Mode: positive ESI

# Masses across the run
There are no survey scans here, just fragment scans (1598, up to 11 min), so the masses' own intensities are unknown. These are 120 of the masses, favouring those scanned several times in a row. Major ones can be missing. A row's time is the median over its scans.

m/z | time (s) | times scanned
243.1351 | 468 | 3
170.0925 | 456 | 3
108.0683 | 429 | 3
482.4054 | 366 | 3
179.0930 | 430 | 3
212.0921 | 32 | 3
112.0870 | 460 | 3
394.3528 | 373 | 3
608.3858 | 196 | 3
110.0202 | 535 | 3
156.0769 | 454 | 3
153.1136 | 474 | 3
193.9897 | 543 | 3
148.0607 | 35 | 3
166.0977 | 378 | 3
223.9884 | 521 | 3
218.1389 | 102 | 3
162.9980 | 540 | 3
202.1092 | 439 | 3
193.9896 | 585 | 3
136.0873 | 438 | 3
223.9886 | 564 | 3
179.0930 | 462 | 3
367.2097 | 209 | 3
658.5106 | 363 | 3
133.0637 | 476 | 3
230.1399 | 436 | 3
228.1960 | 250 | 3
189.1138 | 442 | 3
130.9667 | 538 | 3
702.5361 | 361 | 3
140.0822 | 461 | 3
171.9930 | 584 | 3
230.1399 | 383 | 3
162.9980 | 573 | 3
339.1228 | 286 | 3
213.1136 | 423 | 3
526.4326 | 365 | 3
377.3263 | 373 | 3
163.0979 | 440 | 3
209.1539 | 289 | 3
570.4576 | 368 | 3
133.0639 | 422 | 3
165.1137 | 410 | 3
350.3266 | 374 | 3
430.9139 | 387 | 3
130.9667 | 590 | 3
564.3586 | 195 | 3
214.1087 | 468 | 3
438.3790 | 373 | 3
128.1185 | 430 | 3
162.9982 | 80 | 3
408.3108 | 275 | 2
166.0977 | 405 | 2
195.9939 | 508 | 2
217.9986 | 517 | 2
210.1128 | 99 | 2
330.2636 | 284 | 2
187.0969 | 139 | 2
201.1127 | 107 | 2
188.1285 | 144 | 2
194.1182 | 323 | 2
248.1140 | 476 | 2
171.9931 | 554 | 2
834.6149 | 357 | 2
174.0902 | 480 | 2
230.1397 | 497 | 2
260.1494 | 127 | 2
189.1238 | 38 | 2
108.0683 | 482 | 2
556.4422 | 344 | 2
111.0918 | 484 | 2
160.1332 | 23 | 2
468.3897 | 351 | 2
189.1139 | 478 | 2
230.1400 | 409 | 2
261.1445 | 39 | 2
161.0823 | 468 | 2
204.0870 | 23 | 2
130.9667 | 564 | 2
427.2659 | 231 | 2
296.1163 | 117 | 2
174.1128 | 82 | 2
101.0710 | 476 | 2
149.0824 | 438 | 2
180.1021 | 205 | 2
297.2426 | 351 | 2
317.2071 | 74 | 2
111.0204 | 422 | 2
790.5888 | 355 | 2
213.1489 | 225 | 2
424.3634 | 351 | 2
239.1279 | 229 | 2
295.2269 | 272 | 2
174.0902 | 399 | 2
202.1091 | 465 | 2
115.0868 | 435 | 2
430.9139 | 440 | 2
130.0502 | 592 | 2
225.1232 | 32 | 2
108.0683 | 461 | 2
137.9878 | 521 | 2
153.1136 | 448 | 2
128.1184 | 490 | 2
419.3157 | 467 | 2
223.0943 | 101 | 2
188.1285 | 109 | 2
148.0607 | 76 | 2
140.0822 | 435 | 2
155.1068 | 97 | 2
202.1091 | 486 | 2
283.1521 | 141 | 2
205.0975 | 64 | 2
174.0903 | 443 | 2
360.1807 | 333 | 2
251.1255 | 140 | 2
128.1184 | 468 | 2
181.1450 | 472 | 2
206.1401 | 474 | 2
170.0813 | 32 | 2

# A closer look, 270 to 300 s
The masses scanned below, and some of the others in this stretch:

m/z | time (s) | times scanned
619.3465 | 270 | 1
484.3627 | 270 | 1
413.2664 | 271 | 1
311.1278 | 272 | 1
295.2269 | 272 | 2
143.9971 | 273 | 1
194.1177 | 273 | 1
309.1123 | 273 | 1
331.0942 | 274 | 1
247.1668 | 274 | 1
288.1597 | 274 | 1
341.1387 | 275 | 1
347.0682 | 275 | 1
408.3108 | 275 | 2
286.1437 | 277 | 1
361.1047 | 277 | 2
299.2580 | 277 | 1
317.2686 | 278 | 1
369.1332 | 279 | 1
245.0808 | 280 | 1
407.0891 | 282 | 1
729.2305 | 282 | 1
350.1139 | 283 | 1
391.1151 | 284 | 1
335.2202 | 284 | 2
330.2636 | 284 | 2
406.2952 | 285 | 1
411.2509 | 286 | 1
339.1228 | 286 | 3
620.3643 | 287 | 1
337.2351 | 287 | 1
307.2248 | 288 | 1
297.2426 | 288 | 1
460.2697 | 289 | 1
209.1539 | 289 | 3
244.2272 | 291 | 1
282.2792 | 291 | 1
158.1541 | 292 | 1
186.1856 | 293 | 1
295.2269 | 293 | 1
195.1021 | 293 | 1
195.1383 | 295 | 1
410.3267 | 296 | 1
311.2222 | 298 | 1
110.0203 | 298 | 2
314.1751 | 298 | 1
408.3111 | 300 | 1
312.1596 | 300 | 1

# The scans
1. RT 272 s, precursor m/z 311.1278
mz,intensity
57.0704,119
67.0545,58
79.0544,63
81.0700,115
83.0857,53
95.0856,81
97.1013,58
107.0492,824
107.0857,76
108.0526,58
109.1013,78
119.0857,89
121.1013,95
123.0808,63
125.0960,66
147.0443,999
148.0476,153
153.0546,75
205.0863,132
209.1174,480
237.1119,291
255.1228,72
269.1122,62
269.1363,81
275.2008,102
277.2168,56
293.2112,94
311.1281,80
Likely formula C19H18O4 ([M+H]+, ion C19H19O4+).
Fragment ions: 57.0704 C4H9+; 67.0545 C5H7+; 79.0544 C6H7+; 81.0700 C6H9+; 83.0857 C6H11+; 95.0856 C7H11+; 97.1013 C7H13+; 107.0492 C7H7O+; 107.0857 C8H11+; 109.1013 C8H13+; 119.0857 C9H11+; 121.1013 C9H13+; 123.0808 C8H11O+; 125.0960 C8H13O+; 147.0443 C9H7O2+; 153.0546 C8H9O3+; 205.0863 C12H13O3+; 311.1281 precursor
Ranked candidates for C19H18O4 [M+H]+: 5-hydroxy-1,7-bis(4-hydroxyphenyl)hepta-4,6-dien-3-one, O=C(C=C(O)C=Cc1ccc(O)cc1)CCc1ccc(O)cc1: 0.40; none of these: 0.60

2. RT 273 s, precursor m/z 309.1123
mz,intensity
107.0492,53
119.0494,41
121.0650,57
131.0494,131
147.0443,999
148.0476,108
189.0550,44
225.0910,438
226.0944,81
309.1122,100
Putatively Bisdemethoxycurcumin (C19H16O4, [M+H]+): O=C(C=Cc1ccc(O)cc1)CC(=O)C=Cc1ccc(O)cc1 Ambiguous: 5-hydroxy-1,7-bis(4-hydroxyphenyl)hepta-1,4,6-trien-3-one (O=C(C=Cc1ccc(O)cc1)C=C(O)C=Cc1ccc(O)cc1) fits too.
Fragment ions: 107.0492 C7H7O+; 119.0494 C8H7O+; 121.0650 C8H9O+; 131.0494 C9H7O+; 147.0443 C9H7O2+; 189.0550 C11H9O3+; 225.0910 C15H13O2+; 309.1122 precursor

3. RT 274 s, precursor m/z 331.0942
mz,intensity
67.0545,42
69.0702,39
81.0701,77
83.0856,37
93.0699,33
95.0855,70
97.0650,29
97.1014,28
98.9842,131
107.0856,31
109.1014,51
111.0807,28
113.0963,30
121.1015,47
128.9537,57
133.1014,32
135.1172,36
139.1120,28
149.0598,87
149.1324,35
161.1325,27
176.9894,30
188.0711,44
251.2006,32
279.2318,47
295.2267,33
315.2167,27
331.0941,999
Comes out with scan 2, and the two masses fit one molecule, C19H16O4, as [M+H]+ there and [M+Na]+ here. That would make the ion C19H16NaO4+.

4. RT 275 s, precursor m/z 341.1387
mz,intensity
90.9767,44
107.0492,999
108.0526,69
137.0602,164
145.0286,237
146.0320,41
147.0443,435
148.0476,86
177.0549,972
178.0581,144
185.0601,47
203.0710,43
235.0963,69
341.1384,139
Tentatively COc1cc(C=CC(=O)CC(=O)CCc2ccc(O)cc2)ccc1O (C20H20O5, [M+H]+).
Fragment ions: 107.0492 C7H7O+; 137.0602 C8H9O2+; 145.0286 C9H5O2+; 147.0443 C9H7O2+; 177.0549 C10H9O3+; 185.0601 C12H9O2+; 203.0710 C12H11O3+; 235.0963 C13H15O4+; 341.1384 precursor
Ranked candidates for C20H20O5 [M+H]+: COc1cc(C=CC(=O)CC(=O)CCc2ccc(O)cc2)ccc1O: 0.53; none of these: 0.47

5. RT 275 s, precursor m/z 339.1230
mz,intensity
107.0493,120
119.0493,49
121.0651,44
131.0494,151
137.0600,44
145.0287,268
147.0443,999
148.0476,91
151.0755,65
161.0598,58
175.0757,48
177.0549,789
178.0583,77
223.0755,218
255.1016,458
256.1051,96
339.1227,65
[M+H]+, C20H18O5, COc1cc(C=CC(=O)CC(=O)C=Cc2ccc(O)cc2)ccc1O, Demethoxycurcumin [level 2] Stereochemistry is not determined.
Fragment ions: 119.0493 C8H7O+ (*C=Cc1ccc(O)cc1); 121.0651 C8H9O+ (*C=Cc1ccc(O)cc1); 131.0494 C9H7O+; 137.0600 C8H9O2+; 145.0287 C9H5O2+; 147.0443 C9H7O2+ coumaroyl acylium; 151.0755 C9H11O2+; 161.0598 C10H9O2+ (*CC(=O)C=Cc1ccc(O)cc1); 175.0757 C11H11O2+; 177.0549 C10H9O3+ feruloyl acylium; 223.0755 C15H11O2+; 255.1016 C16H15O3+; 339.1227 precursor

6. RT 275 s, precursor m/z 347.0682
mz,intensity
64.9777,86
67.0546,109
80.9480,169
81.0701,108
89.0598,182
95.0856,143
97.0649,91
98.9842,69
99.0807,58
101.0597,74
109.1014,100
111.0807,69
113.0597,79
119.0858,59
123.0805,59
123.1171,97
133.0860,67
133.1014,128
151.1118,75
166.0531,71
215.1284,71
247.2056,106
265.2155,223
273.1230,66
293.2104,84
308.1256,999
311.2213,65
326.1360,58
Appears at about the same time as scan 2, and together they fit one molecule, C19H16O4, as [M+H]+ there and [M+K]+ here. From this scan alone: Small ions: 133.1014 C10H13+, 133.0860 C6H13O3+, 123.1171 C9H15+, 123.0805 C8H11O+, 119.0858 C9H11+, 113.0597 C6H9O2+, 111.0807 C7H11O+, 109.1014 C8H13+, 101.0597 C5H9O2+, 99.0807 C6H11O+, 97.0649 C6H9O+, 95.0856 C7H11+, 89.0598 C4H9O2+, 81.0701 C6H9+, 67.0546 C5H7+. Often a marker: 89.0598 (polyethylene glycol unit); isomers are possible.

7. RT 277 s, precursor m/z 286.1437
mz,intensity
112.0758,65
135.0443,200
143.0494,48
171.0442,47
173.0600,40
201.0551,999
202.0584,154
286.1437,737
[M+H]+ of Piperine (C17H19NO3); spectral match. C1CCCCN1C(=O)C=CC=Cc1ccc2c(c1)OCO2 Isomers are not excluded.
Fragment ions: 112.0758 C6H10NO+ (*C(=O)N1CCCCC1); 135.0443 C8H7O2+; 143.0494 C10H7O+; 171.0442 C11H7O2+; 173.0600 C11H9O2+ (*C=CC=Cc1ccc2c(c1)OCO2); 201.0551 C12H9O3+ (*C(=O)C=CC=Cc1ccc2c(c1)OCO2); 286.1437 precursor

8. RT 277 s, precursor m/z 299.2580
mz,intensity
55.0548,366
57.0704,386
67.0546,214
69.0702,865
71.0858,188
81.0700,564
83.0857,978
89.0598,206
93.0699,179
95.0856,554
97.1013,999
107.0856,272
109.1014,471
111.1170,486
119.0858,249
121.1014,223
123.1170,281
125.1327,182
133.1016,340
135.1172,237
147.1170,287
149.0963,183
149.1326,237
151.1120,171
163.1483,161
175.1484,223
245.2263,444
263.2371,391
Ion formula C18H35O3+; adduct and structure open.
Fragment ions: 55.0548 C4H7+; 57.0704 C4H9+; 67.0546 C5H7+; 69.0702 C5H9+; 71.0858 C5H11+; 81.0700 C6H9+; 83.0857 C6H11+; 93.0699 C7H9+; 95.0856 C7H11+; 97.1013 C7H13+; 107.0856 C8H11+; 109.1014 C8H13+; 111.1170 C8H15+; 119.0858 C9H11+; 121.1014 C9H13+; 123.1170 C9H15+; 125.1327 C9H17+; 133.1016 C10H13+; 135.1172 C10H15+; 147.1170 C11H15+; 149.0963 C10H13O+; 149.1326 C11H17+; 151.1120 C10H15O+; 163.1483 C12H19+; 245.2263 C18H29+; 263.2371 C18H31O+

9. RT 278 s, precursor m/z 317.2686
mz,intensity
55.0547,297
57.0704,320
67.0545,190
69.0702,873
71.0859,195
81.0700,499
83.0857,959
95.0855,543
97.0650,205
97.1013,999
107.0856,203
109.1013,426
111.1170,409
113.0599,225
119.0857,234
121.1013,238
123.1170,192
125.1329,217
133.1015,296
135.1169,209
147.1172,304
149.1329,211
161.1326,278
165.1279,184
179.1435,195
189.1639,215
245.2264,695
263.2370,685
Likely formula C18H36O4 ([M+H]+, ion C18H37O4+).
Fragment ions: 55.0547 C4H7+; 57.0704 C4H9+; 67.0545 C5H7+; 69.0702 C5H9+; 71.0859 C5H11+; 81.0700 C6H9+; 83.0857 C6H11+; 95.0855 C7H11+; 97.0650 C6H9O+; 97.1013 C7H13+; 107.0856 C8H11+; 109.1013 C8H13+; 111.1170 C8H15+; 113.0599 C6H9O2+; 119.0857 C9H11+; 121.1013 C9H13+; 123.1170 C9H15+; 125.1329 C9H17+; 133.1015 C10H13+; 135.1169 C10H15+; 147.1172 C11H15+; 149.1329 C11H17+; 161.1326 C12H17+; 165.1279 C11H17O+; 245.2264 C18H29+; 263.2370 C18H31O+

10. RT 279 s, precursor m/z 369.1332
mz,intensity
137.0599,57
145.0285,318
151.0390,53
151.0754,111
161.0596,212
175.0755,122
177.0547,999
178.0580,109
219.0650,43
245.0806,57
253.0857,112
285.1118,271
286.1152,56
[M+H]+ of C21H20O6, probably curcumin, COc1cc(C=CC(=O)CC(=O)C=Cc2ccc(O)c(OC)c2)ccc1O.
Fragment ions: 137.0599 C8H9O2+; 145.0285 C9H5O2+; 151.0390 C8H7O3+; 151.0754 C9H11O2+ (*C=Cc1ccc(O)c(OC)c1); 161.0596 C10H9O2+; 175.0755 C11H11O2+; 177.0547 C10H9O3+ feruloyl acylium; 219.0650 C12H11O4+ (*C(=O)CC(=O)C=Cc1ccc(O)c(OC)c1); 245.0806 C14H13O4+ (*C=CC(=O)CC(=O)C=Cc1ccc(O)c(OC)c1); 253.0857 C16H13O3+; 285.1118 C17H17O4+
Ranked candidates for C21H20O6 [M+H]+: curcumin, COc1cc(C=CC(=O)CC(=O)C=Cc2ccc(O)c(OC)c2)ccc1O: 0.87; none of these: 0.13

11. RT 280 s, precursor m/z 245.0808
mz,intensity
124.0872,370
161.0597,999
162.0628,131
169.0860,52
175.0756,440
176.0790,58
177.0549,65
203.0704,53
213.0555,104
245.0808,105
Ion formula C14H13O4+; adduct and structure open.
Fragment ions: 161.0597 C10H9O2+; 175.0756 C11H11O2+; 177.0549 C10H9O3+; 203.0704 C12H11O3+; 213.0555 C13H9O3+; 245.0808 precursor
Ranked candidates: COc1cc(C=CC2CC(O)=CC(=O)O2)ccc1O as [M+H-H2O]+: 0.07; COc1ccc(C=Cc2cc(=O)cc(O)o2)cc1 as [M+H]+ (in silico): 0.04; none of these: 0.89

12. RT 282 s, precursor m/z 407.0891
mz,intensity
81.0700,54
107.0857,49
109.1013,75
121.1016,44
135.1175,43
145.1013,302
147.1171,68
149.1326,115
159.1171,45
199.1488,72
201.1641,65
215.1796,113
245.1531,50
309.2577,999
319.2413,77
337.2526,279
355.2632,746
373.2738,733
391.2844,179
Ion formula probably C21H20KO6+. Another ion of the same compound would help confirm this. Much of the strong signal is not assigned to this ion.

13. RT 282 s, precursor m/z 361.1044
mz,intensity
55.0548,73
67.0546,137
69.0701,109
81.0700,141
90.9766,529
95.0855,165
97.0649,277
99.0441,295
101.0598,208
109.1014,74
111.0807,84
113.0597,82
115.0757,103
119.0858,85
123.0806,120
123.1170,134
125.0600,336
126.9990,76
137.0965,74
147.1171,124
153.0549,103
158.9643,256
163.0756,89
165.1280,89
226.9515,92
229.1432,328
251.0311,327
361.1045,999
Ion formula probably C20H18NaO5+. This scan alone may not settle the call.
Fragment ions: 55.0548 C4H7+; 67.0546 C5H7+; 69.0701 C5H9+; 81.0700 C6H9+; 95.0855 C7H11+; 97.0649 C6H9O+; 99.0441 C5H7O2+; 101.0598 C5H9O2+; 109.1014 C8H13+; 111.0807 C7H11O+; 113.0597 C6H9O2+; 115.0757 C6H11O2+; 119.0858 C9H11+; 123.0806 C8H11O+; 125.0600 C7H9O2+; 137.0965 C9H13O+; 153.0549 C8H9O3+; 163.0756 C10H11O2+; 251.0311 C13H8NaO4+; 361.1045 precursor

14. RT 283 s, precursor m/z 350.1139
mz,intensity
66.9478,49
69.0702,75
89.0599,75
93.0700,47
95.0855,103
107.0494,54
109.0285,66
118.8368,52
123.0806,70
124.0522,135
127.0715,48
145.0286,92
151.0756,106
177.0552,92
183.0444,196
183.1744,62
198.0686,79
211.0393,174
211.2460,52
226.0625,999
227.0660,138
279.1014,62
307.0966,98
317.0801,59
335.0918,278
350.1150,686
Likely formula C19H15N3O4 ([M+H]+, ion C19H16N3O4+).
Fragment ions: 69.0702 C5H9+; 93.0700 C7H9+; 107.0494 C7H7O+; 109.0285 C6H5O2+; 124.0522 C7H8O2+•; 145.0286 C9H5O2+; 151.0756 C9H11O2+; 177.0552 C10H9O3+; 183.0444 C12H7O2+; 211.0393 C13H7O3+; 226.0625 C14H10O3+•; 279.1014 C18H15O3+; 350.1150 precursor

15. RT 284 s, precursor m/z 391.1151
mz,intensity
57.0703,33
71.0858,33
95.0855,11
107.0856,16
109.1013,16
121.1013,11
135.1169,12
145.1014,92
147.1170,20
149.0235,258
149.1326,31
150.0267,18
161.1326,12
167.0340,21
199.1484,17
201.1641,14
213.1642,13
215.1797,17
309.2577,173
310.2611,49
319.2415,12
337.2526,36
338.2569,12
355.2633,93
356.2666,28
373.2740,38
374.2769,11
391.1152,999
Ion formula probably C21H20NaO6+.

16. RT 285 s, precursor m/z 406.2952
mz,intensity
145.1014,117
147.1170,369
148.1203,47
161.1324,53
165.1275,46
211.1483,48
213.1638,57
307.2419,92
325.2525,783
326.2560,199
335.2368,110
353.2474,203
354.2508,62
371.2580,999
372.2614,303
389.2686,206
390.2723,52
Ion formula C24H40NO4+; adduct and structure open. Likely class: Steroids and steroid derivatives.
Fragment ions: 145.1014 C11H13+; 147.1170 C11H15+; 161.1324 C12H17+; 165.1275 C11H17O+; 211.1483 C16H19+; 213.1638 C16H21+; 307.2419 C23H31+; 325.2525 C23H33O+; 335.2368 C24H31O+; 353.2474 C24H33O2+; 371.2580 C24H35O3+; 389.2686 C24H37O4+

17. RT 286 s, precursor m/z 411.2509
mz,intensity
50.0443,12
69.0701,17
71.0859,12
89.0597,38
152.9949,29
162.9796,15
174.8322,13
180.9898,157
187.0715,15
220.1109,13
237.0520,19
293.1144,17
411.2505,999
Tentatively 3,12-Diketocholanic acid, CC(CCC(=O)O)C1CCC2C3CCC4CC(=O)CCC4(C)C3CC(=O)C12C (C24H36O4, [M+Na]+). Another ion of the same compound would help confirm this.
Fragment ions: 69.0701 C5H9+; 71.0859 C5H11+; 411.2505 precursor

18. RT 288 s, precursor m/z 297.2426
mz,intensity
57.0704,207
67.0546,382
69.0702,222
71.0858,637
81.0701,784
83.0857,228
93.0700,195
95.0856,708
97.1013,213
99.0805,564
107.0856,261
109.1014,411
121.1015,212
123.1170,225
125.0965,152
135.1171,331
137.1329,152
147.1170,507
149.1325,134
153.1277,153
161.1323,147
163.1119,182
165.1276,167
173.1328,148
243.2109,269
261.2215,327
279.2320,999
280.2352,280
Ion formula C18H33O3+; adduct and structure open.
Fragment ions: 57.0704 C4H9+; 67.0546 C5H7+; 69.0702 C5H9+; 71.0858 C5H11+; 81.0701 C6H9+; 83.0857 C6H11+; 93.0700 C7H9+; 95.0856 C7H11+; 97.1013 C7H13+; 99.0805 C6H11O+; 107.0856 C8H11+; 109.1014 C8H13+; 121.1015 C9H13+; 123.1170 C9H15+; 125.0965 C8H13O+; 135.1171 C10H15+; 137.1329 C10H17+; 147.1170 C11H15+; 149.1325 C11H17+; 153.1277 C10H17O+; 161.1323 C12H17+; 163.1119 C11H15O+; 165.1276 C11H17O+; 243.2109 C18H27+; 261.2215 C18H29O+; 279.2320 C18H31O2+

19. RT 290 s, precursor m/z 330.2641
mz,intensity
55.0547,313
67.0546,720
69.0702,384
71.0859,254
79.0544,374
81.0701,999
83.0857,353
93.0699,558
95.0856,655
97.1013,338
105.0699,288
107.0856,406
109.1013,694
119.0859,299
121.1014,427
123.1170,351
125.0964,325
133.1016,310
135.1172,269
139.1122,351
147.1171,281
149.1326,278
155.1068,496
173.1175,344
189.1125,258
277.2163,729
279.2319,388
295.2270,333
Ion formula C18H36NO4+; adduct and structure open.
Fragment ions: 55.0547 C4H7+; 67.0546 C5H7+; 69.0702 C5H9+; 71.0859 C5H11+; 79.0544 C6H7+; 81.0701 C6H9+; 83.0857 C6H11+; 93.0699 C7H9+; 95.0856 C7H11+; 97.1013 C7H13+; 105.0699 C8H9+; 107.0856 C8H11+; 109.1013 C8H13+; 119.0859 C9H11+; 121.1014 C9H13+; 123.1170 C9H15+; 125.0964 C8H13O+; 133.1016 C10H13+; 135.1172 C10H15+; 139.1122 C9H15O+; 147.1171 C11H15+; 149.1326 C11H17+; 155.1068 C9H15O2+; 173.1175 C9H17O3+; 189.1125 C9H17O4+; 277.2163 C18H29O2+; 295.2270 C18H31O3+

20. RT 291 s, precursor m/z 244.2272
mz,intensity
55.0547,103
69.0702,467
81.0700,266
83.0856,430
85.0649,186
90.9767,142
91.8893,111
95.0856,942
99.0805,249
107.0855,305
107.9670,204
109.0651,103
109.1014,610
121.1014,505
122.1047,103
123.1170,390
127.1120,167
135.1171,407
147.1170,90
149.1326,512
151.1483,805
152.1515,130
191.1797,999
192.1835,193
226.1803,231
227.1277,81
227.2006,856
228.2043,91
Ion formula C14H30NO2+; adduct and structure open.
Fragment ions: 55.0547 C4H7+; 69.0702 C5H9+; 81.0700 C6H9+; 83.0856 C6H11+; 85.0649 C5H9O+; 95.0856 C7H11+; 99.0805 C6H11O+; 107.0855 C8H11+; 109.0651 C7H9O+; 109.1014 C8H13+; 121.1014 C9H13+; 123.1170 C9H15+; 127.1120 C8H15O+; 149.1326 C11H17+; 151.1483 C11H19+; 191.1797 C14H23+; 227.2006 C14H27O2+

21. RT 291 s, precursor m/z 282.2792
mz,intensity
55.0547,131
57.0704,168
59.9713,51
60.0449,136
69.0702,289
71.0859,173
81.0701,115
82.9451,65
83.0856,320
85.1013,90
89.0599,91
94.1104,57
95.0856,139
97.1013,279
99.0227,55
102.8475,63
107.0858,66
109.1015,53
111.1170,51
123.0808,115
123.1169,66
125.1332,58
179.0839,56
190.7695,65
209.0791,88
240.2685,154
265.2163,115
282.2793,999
Ion formula C18H36NO+; adduct and structure open.
Fragment ions: 55.0547 C4H7+; 57.0704 C4H9+; 60.0449 C2H6NO+; 69.0702 C5H9+; 71.0859 C5H11+; 81.0701 C6H9+; 83.0856 C6H11+; 85.1013 C6H13+; 95.0856 C7H11+; 97.1013 C7H13+; 107.0858 C8H11+; 109.1015 C8H13+; 111.1170 C8H15+; 123.0808 C8H11O+; 123.1169 C9H15+; 125.1332 C9H17+; 240.2685 C16H34N+; 282.2793 precursor

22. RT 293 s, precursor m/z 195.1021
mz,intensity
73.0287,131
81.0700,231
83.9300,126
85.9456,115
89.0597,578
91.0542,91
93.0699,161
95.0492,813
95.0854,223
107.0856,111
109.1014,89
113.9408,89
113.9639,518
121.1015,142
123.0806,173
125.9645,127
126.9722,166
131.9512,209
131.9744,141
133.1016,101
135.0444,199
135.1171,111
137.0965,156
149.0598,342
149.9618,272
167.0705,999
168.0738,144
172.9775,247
Likely formula C11H14O3 ([M+H]+, ion C11H15O3+).
Fragment ions: 73.0287 C3H5O2+; 81.0700 C6H9+; 91.0542 C7H7+; 93.0699 C7H9+; 95.0492 C6H7O+; 95.0854 C7H11+; 107.0856 C8H11+; 109.1014 C8H13+; 121.1015 C9H13+; 123.0806 C8H11O+; 133.1016 C10H13+; 135.0444 C8H7O2+; 137.0965 C9H13O+; 149.0598 C9H9O2+; 167.0705 C9H11O3+
Ranked candidates for C11H14O3 [M+H]+: Ethyl 4-ethoxybenzoate, CCOC(=O)c1ccc(OCC)cc1: 0.46; none of these: 0.54

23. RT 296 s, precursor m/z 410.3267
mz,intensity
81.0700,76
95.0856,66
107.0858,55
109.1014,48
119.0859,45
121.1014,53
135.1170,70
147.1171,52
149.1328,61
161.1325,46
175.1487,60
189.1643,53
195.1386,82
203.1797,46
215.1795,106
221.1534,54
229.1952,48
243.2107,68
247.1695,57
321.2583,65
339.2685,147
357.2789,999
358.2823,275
[M+NH4]+, C24H40O4, CC(CCC(=O)O)C1CCC2C3CCC4CC(O)CCC4(C)C3CC(O)C12C, Deoxycholic acid [level 2] Ambiguous: ChenoDeoxyCholic acid (CC(CCC(=O)O)C1CCC2C3C(O)CC4CC(O)CCC4(C)C3CCC12C) fits too.
Fragment ions: 81.0700 C6H9+; 95.0856 C7H11+; 107.0858 C8H11+; 109.1014 C8H13+; 119.0859 C9H11+; 121.1014 C9H13+; 135.1170 C10H15+; 147.1171 C11H15+; 149.1328 C11H17+; 161.1325 C12H17+; 175.1487 C13H19+; 189.1643 C14H21+; 195.1386 C12H19O2+; 215.1795 C16H23+; 221.1534 C14H21O2+; 321.2583 C24H33+; 339.2685 C24H35O+; 357.2789 C24H37O2+

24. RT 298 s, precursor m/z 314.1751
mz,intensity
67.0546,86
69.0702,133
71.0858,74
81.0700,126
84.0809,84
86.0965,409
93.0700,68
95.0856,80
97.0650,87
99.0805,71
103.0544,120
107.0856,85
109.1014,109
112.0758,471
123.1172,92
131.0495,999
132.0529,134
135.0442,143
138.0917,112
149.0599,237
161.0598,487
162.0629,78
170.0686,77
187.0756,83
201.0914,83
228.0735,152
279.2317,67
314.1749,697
Ion formula C19H24NO3+; adduct and structure open. Likely class: Benzodioxoles.
Fragment ions: 67.0546 C5H7+; 69.0702 C5H9+; 71.0858 C5H11+; 81.0700 C6H9+; 84.0809 C5H10N+; 86.0965 C5H12N+; 93.0700 C7H9+; 95.0856 C7H11+; 97.0650 C6H9O+; 99.0805 C6H11O+; 103.0544 C8H7+; 107.0856 C8H11+; 109.1014 C8H13+; 112.0758 C6H10NO+; 123.1172 C9H15+; 131.0495 C9H7O+; 135.0442 C8H7O2+; 138.0917 C8H12NO+; 149.0599 C9H9O2+; 161.0598 C10H9O2+; 187.0756 C12H11O2+; 201.0914 C13H13O2+; 314.1749 precursor

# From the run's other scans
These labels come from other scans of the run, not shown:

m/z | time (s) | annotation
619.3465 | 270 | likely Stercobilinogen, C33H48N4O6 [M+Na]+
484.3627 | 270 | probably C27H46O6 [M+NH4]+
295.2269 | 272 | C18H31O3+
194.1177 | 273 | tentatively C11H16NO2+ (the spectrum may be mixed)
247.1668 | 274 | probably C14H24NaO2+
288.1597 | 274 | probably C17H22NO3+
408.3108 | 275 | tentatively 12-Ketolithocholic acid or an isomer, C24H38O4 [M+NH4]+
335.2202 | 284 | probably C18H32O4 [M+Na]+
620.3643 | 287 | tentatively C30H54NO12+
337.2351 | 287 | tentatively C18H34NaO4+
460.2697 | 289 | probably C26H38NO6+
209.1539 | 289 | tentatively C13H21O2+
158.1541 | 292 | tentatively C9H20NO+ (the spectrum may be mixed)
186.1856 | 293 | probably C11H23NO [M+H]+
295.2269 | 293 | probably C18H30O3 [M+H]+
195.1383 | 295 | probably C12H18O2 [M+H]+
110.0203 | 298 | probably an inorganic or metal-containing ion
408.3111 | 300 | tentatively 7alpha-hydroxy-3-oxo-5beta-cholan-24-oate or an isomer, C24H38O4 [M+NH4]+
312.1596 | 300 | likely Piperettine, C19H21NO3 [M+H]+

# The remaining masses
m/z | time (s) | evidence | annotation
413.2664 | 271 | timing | probably [M+Na]+ of the molecule that gives 408.3108 (tentatively 12-Ketolithocholic acid or an isomer)
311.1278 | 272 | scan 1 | probably C19H18O4 [M+H]+
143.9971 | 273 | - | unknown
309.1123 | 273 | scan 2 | putatively Bisdemethoxycurcumin or an isomer, C19H16O4 [M+H]+
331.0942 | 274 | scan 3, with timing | probably [M+Na]+ of the molecule that gives 309.1123 (putatively Bisdemethoxycurcumin or an isomer)
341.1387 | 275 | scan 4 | tentatively COc1cc(C=CC(=O)CC(=O)CCc2ccc(O)cc2)ccc1O, C20H20O5 [M+H]+
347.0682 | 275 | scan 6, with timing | probably [M+K]+ of the molecule that gives 309.1123 (putatively Bisdemethoxycurcumin or an isomer)
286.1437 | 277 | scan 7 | putatively Piperine, C17H19NO3 [M+H]+
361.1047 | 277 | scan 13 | tentatively C20H18NaO5+
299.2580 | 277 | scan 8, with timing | probably [M+H-H2O]+ of the molecule that gives 317.2686 (C18H36O4)
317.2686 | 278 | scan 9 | probably C18H36O4 [M+H]+
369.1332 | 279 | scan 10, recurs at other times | likely curcumin, C21H20O6 [M+H]+ (perhaps background, or a peak's tail)
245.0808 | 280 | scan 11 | C14H13O4+
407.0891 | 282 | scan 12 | tentatively C21H20KO6+ (the spectrum may be mixed)
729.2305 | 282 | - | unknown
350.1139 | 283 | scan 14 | probably C19H15N3O4 [M+H]+
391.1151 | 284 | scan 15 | tentatively C21H20NaO6+
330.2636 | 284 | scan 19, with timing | probably [M+NH4]+ of the molecule that gives 335.2202 (C18H32O4)
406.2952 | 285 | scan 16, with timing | probably [M+NH4]+ of the molecule that gives 411.2509 (tentatively 3,12-Diketocholanic acid)
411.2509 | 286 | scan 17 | tentatively 3,12-Diketocholanic acid, C24H36O4 [M+Na]+
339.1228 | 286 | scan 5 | putatively Demethoxycurcumin, C20H18O5 [M+H]+
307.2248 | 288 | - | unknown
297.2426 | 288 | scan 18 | C18H33O3+
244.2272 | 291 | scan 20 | C14H30NO2+
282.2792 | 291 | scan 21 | C18H36NO+
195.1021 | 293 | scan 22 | probably C11H14O3 [M+H]+
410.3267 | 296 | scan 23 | putatively Deoxycholic acid or an isomer, C24H40O4 [M+NH4]+
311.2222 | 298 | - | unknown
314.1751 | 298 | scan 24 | C19H24NO3+

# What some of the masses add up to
- At 273 s, 3 masses probably come from one molecule, putatively Bisdemethoxycurcumin or an isomer (C19H16O4): 309.1123 [M+H]+, 331.0942 [M+Na]+ and 347.0682 [M+K]+.
- At 275 s, 2 masses probably come from one molecule, tentatively 12-Ketolithocholic acid or an isomer (C24H38O4): 408.3108 [M+NH4]+ and 413.2664 [M+Na]+.
- At 278 s, 2 masses probably come from one molecule, C18H36O4: 317.2686 [M+H]+ and 299.2580 [M+H-H2O]+.
- At 284 s, 2 masses probably come from one molecule, C18H32O4: 335.2202 [M+Na]+ and 330.2636 [M+NH4]+.
- At 286 s, 2 masses probably come from one molecule, tentatively 3,12-Diketocholanic acid (C24H36O4): 411.2509 [M+Na]+ and 406.2952 [M+NH4]+.